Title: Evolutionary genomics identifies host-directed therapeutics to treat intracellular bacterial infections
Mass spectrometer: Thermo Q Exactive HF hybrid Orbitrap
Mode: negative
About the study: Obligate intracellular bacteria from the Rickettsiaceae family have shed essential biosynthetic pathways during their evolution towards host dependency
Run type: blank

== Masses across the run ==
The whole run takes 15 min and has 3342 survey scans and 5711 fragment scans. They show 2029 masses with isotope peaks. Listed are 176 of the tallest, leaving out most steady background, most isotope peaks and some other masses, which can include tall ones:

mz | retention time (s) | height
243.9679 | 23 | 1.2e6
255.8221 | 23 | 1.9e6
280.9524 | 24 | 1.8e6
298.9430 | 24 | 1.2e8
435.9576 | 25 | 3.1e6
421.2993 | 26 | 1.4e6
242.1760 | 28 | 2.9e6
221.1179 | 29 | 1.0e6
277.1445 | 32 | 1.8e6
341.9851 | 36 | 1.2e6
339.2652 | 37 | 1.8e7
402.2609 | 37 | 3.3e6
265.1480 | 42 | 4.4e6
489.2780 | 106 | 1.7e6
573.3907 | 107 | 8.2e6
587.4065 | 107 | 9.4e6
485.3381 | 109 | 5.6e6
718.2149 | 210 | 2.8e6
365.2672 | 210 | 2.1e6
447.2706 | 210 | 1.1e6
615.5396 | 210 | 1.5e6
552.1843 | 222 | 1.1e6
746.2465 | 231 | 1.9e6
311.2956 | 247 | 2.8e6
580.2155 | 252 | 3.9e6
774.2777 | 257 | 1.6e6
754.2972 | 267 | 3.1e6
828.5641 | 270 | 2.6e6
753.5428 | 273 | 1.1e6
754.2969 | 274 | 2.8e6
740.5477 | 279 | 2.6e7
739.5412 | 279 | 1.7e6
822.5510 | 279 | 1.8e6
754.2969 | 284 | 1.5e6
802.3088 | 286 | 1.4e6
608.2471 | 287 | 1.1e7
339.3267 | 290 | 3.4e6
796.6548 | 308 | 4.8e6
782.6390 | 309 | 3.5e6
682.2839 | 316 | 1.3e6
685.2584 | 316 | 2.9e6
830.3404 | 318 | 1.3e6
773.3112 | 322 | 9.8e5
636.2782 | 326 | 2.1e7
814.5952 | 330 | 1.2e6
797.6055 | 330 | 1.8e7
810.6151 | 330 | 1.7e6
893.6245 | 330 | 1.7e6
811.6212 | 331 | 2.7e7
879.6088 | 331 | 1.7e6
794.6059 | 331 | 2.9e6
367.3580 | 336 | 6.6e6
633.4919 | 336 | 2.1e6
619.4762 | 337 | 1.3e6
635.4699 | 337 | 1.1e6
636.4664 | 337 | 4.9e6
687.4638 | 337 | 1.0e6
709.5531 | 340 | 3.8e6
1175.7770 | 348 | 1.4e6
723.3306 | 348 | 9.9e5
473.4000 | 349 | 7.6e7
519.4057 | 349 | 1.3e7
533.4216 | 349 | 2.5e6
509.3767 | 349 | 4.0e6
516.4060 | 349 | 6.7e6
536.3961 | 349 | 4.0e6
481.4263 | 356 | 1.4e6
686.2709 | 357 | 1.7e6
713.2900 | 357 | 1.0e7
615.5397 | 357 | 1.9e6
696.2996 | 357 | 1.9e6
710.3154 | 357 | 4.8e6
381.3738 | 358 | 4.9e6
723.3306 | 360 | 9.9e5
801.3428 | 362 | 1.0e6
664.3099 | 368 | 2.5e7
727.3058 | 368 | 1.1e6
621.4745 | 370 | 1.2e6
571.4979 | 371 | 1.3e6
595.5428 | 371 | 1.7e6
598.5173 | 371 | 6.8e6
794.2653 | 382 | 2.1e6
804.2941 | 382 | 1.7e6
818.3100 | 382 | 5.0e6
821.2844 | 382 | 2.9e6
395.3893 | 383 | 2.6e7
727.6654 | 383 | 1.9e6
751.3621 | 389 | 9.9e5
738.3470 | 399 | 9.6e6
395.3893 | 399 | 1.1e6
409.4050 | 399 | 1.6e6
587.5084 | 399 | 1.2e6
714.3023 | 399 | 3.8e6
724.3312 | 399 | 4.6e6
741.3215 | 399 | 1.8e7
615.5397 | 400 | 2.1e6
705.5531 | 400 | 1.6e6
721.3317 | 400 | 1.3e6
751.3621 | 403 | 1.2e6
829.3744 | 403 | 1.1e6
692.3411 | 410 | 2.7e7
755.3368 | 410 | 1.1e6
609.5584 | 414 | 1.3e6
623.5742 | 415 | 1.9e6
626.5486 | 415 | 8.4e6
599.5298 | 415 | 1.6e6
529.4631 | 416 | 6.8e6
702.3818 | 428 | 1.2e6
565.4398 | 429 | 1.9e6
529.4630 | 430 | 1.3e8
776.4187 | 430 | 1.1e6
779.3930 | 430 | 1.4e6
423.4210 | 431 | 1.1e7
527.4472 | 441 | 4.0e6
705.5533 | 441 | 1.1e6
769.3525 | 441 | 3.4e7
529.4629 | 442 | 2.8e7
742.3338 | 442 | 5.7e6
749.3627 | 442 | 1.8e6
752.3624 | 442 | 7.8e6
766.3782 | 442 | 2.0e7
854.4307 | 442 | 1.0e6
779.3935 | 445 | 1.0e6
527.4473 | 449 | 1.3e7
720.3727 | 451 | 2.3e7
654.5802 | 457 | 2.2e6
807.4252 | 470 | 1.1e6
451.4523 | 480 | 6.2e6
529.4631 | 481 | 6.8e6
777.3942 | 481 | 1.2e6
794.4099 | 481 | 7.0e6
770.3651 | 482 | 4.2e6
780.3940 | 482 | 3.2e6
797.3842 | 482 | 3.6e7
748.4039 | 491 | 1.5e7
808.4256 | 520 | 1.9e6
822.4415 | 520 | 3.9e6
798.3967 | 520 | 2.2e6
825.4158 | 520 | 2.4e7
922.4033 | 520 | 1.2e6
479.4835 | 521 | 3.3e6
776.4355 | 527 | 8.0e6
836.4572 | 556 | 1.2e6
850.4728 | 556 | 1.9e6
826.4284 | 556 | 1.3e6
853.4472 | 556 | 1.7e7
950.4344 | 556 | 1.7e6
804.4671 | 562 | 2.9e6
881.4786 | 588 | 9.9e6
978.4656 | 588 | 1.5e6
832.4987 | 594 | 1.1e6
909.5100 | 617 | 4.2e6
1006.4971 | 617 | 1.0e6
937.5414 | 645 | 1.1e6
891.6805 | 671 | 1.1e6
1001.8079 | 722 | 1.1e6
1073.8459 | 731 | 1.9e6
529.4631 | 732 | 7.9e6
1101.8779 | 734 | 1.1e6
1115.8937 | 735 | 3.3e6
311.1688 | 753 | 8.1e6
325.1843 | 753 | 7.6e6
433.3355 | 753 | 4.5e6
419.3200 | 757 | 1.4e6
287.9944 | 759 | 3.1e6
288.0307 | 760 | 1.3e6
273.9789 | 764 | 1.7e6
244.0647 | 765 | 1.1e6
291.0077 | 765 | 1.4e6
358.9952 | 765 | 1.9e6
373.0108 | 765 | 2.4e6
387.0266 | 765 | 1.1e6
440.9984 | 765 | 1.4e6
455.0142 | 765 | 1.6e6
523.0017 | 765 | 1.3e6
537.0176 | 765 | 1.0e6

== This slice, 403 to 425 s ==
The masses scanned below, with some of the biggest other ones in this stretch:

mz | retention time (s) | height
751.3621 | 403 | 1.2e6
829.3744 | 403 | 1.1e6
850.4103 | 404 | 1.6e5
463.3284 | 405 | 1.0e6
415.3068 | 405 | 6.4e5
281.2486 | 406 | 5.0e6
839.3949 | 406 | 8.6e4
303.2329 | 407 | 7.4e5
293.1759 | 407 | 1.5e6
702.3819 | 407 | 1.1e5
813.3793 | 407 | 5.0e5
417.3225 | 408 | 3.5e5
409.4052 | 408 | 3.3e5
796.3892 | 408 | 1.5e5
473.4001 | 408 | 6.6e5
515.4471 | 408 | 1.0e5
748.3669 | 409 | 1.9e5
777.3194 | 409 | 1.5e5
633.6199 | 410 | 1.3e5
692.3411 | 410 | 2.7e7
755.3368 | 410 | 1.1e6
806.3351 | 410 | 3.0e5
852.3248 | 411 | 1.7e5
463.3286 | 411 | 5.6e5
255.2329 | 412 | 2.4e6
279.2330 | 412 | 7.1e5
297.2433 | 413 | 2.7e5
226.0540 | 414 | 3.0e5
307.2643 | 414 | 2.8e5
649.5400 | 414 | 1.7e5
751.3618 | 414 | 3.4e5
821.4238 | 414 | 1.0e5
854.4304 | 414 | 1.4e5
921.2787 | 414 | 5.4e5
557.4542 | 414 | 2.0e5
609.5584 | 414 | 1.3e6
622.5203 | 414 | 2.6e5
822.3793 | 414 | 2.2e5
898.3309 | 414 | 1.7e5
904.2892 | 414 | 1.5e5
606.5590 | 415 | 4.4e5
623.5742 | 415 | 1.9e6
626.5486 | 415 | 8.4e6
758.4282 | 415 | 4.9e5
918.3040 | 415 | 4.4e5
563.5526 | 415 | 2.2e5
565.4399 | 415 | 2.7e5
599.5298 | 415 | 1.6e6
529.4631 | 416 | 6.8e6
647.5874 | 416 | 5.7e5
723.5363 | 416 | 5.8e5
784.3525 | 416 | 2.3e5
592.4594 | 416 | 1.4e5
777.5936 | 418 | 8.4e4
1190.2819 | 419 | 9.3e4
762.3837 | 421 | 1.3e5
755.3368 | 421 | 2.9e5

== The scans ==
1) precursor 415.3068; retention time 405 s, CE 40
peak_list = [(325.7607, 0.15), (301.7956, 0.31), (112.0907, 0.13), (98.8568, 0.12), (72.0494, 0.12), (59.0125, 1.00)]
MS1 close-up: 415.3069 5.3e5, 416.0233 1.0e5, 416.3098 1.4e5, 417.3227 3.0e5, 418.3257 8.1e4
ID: Tentative composition C23H43O6-. A better scan would help confirm this.

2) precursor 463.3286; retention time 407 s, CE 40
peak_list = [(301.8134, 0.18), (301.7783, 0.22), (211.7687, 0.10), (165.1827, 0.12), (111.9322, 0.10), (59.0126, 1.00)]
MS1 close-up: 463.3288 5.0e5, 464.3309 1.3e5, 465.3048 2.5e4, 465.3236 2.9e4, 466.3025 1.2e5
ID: Tentative composition C24H47O8-. A better scan would help confirm this.

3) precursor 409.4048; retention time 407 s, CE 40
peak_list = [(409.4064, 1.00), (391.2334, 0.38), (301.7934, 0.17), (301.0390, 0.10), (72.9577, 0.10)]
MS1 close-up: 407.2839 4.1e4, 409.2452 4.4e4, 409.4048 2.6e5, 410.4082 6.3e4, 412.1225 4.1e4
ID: Tentative composition C27H53O2-.

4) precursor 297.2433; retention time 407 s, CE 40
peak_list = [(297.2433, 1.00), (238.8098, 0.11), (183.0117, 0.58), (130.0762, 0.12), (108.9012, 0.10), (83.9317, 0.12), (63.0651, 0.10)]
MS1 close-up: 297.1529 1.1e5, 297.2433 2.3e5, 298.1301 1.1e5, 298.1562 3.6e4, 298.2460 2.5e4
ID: Tentative composition C18H33O3-.

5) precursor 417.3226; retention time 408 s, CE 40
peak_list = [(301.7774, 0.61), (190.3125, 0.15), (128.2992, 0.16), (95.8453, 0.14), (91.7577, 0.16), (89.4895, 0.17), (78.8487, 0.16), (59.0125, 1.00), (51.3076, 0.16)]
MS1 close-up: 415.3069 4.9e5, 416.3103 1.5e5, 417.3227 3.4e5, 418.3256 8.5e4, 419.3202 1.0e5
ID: Tentative composition C23H45O6-. Another ion of the same compound would help confirm this. Some main peaks are unassigned, so the spectrum may be mixed.

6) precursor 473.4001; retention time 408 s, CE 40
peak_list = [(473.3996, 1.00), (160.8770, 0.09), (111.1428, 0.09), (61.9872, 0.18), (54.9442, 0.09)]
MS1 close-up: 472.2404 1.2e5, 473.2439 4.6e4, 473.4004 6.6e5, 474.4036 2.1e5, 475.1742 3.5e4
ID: Tentative composition C31H53O3-.

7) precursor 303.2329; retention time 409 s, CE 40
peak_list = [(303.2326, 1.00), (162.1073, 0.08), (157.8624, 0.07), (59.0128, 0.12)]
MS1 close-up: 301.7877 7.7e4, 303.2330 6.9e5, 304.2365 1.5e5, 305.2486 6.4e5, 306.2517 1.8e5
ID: Tentative composition C20H31O2-.

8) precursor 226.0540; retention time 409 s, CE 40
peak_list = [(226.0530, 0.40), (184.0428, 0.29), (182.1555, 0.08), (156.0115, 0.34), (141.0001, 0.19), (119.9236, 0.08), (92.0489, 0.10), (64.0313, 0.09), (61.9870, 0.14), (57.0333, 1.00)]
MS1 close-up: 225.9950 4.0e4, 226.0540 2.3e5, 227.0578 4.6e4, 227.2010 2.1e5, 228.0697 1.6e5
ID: Tentative composition C10H12NO3S-. The call may need more than this one scan.

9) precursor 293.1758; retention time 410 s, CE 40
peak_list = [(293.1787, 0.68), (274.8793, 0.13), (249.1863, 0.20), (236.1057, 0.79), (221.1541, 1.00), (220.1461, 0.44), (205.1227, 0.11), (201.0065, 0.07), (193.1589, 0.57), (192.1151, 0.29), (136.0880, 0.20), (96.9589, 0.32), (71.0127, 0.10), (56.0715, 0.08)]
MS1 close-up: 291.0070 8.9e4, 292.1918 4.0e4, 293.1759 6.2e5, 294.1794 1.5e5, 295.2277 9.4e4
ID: Precursor loses CO2 to 249.1863.

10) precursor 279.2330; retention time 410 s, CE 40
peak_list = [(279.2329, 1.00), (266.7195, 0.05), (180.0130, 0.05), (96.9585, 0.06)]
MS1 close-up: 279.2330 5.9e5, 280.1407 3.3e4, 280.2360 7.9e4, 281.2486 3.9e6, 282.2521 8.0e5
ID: Tentative composition C18H31O2-.

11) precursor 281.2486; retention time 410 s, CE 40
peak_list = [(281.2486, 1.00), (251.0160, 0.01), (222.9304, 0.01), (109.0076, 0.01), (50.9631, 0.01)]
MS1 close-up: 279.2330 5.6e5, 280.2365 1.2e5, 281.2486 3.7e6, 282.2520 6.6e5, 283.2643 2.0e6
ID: Tentative composition C18H33O2-.

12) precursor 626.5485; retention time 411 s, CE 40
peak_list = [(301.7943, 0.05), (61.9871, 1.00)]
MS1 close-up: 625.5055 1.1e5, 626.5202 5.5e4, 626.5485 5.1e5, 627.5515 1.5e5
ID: Likely inorganic or metal-containing ion. Confidence 0.65.

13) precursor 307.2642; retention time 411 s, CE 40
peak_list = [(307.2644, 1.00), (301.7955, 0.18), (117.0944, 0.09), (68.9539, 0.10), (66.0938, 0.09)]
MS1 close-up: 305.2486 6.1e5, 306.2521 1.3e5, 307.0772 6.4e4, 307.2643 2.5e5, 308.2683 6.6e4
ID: Tentative composition C20H35O2-.

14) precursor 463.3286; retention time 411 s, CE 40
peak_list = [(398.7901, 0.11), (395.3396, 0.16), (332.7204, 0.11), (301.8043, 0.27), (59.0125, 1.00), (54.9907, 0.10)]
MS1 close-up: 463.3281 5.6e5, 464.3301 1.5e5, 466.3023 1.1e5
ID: Tentative composition C24H47O8-. A better scan would help confirm this.

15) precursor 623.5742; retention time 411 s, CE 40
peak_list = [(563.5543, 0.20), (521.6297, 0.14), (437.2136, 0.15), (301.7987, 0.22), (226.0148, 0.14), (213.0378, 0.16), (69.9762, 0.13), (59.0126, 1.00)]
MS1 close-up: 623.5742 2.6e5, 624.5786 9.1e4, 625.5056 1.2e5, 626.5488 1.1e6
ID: Tentative composition C38H75N2O4-. A better scan would help confirm this.

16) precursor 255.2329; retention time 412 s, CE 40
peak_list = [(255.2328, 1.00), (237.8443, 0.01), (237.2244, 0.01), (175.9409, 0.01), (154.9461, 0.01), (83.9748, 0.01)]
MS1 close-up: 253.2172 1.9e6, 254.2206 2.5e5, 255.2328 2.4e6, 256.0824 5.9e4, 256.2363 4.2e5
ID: Tentative composition C16H31O2-.

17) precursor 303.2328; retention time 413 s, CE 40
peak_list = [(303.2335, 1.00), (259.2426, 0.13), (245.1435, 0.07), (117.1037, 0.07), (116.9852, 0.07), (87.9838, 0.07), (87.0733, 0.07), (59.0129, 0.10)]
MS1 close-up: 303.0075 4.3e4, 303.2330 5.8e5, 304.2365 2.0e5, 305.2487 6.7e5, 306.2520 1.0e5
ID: Likely formula C20H32O2 ([M-H]-, ion C20H31O2-).

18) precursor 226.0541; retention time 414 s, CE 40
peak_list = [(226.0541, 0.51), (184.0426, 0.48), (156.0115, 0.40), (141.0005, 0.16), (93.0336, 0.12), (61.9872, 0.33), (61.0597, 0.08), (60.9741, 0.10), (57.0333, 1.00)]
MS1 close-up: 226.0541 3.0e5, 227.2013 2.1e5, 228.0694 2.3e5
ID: The ion is C10H12NO3S-. A better scan would help confirm this.

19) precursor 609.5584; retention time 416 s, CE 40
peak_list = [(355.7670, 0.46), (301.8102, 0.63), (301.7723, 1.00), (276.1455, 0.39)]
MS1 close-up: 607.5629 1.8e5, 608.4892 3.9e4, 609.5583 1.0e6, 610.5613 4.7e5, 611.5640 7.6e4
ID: Appears at about the same time as scan 15, and together they fit one molecule, C36H72N2O2, as [M+CH3COO]- there and [M+HCOO]- here. Going by this scan only: Likely inorganic or metal-containing ion. Confidence 0.65.

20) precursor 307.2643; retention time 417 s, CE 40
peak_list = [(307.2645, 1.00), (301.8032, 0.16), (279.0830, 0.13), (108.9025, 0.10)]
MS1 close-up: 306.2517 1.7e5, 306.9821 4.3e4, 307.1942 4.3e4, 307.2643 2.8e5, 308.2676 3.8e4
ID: Tentative composition C20H35O2-. Possibly formed in the source.

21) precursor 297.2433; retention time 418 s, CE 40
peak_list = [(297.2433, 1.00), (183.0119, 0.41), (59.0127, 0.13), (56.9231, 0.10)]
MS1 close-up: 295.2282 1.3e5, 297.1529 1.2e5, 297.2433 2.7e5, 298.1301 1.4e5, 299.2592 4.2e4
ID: Likely formula C18H34O3 ([M-H]-, ion C18H33O3-).

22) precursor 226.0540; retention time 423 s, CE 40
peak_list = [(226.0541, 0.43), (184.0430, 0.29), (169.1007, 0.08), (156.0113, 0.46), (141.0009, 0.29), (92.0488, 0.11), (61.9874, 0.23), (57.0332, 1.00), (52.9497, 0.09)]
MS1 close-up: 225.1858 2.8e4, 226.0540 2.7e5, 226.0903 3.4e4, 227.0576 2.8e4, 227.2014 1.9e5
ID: The ion is C10H12NO3S-. A better scan would help confirm this.

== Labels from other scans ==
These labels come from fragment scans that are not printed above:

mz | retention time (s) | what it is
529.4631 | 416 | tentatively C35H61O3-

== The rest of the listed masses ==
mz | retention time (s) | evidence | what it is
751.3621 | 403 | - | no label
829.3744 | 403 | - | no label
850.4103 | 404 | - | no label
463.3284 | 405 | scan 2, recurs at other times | tentatively C24H47O8- (perhaps background, or a peak's tail)
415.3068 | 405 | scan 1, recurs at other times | tentatively C23H43O6- (perhaps background, or a peak's tail)
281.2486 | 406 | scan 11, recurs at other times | tentatively C18H33O2- (perhaps background, or a peak's tail)
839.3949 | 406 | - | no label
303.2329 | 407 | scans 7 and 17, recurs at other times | probably C20H32O2 [M-H]- (perhaps background, or a peak's tail)
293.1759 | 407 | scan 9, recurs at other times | no label (perhaps background, or a peak's tail)
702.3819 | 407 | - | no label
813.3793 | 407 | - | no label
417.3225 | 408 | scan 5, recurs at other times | tentatively C23H45O6- (the spectrum may be mixed) (perhaps background, or a peak's tail)
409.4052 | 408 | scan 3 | tentatively C27H53O2-
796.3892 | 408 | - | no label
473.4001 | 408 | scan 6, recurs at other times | tentatively C31H53O3- (perhaps background, or a peak's tail)
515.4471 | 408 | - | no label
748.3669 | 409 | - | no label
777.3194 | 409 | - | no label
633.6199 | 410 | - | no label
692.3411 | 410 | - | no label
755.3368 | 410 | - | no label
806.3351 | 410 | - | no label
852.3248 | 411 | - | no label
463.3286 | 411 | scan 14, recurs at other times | tentatively C24H47O8- (perhaps background, or a peak's tail)
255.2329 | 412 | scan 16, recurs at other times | tentatively C16H31O2- (perhaps background, or a peak's tail)
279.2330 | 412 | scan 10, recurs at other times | tentatively C18H31O2- (perhaps background, or a peak's tail)
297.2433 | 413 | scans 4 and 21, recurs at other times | probably C18H34O3 [M-H]- (perhaps background, or a peak's tail)
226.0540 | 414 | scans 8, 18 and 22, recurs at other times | tentatively C10H12NO3S- (perhaps background, or a peak's tail)
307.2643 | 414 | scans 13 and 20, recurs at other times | tentatively C20H35O2- (perhaps background, or a peak's tail)
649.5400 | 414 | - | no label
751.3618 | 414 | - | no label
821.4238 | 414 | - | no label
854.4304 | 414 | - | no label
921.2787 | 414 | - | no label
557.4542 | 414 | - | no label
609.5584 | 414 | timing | probably [M+HCOO]- of the molecule that gives 623.5742 (tentatively C36H72N2O2)
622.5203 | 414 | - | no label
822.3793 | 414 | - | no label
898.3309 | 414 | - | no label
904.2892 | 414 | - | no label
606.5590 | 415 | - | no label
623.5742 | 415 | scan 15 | tentatively C38H75N2O4-, which with 563.5526, 609.5584, 599.5298 and 626.5486 fits [M+CH3COO]- of C36H72N2O2
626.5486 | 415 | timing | probably [M+NO3]- of the molecule that gives 623.5742 (tentatively C36H72N2O2)
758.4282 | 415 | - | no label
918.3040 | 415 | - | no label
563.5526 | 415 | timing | probably [M-H]- of the molecule that gives 623.5742 (tentatively C36H72N2O2)
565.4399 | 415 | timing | probably [M+Cl]- of the molecule that gives 529.4631 (tentatively C35H62O3)
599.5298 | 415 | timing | probably [M+Cl]- of the molecule that gives 623.5742 (tentatively C36H72N2O2)
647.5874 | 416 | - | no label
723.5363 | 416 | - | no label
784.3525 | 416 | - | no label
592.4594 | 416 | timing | probably [M+NO3]- of the molecule that gives 529.4631 (tentatively C35H62O3)
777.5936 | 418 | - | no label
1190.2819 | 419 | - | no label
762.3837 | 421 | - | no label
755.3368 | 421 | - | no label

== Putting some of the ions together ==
- At 415 s, 5 masses probably come from one molecule, C36H72N2O2: 623.5742 [M+CH3COO]-, 563.5526 [M-H]-, 609.5584 [M+HCOO]-, 599.5298 [M+Cl]- and 626.5486 [M+NO3]-.
- At 416 s, 3 masses probably come from one molecule, C35H62O3: 529.4631 [M-H]-, 565.4399 [M+Cl]- and 592.4594 [M+NO3]-.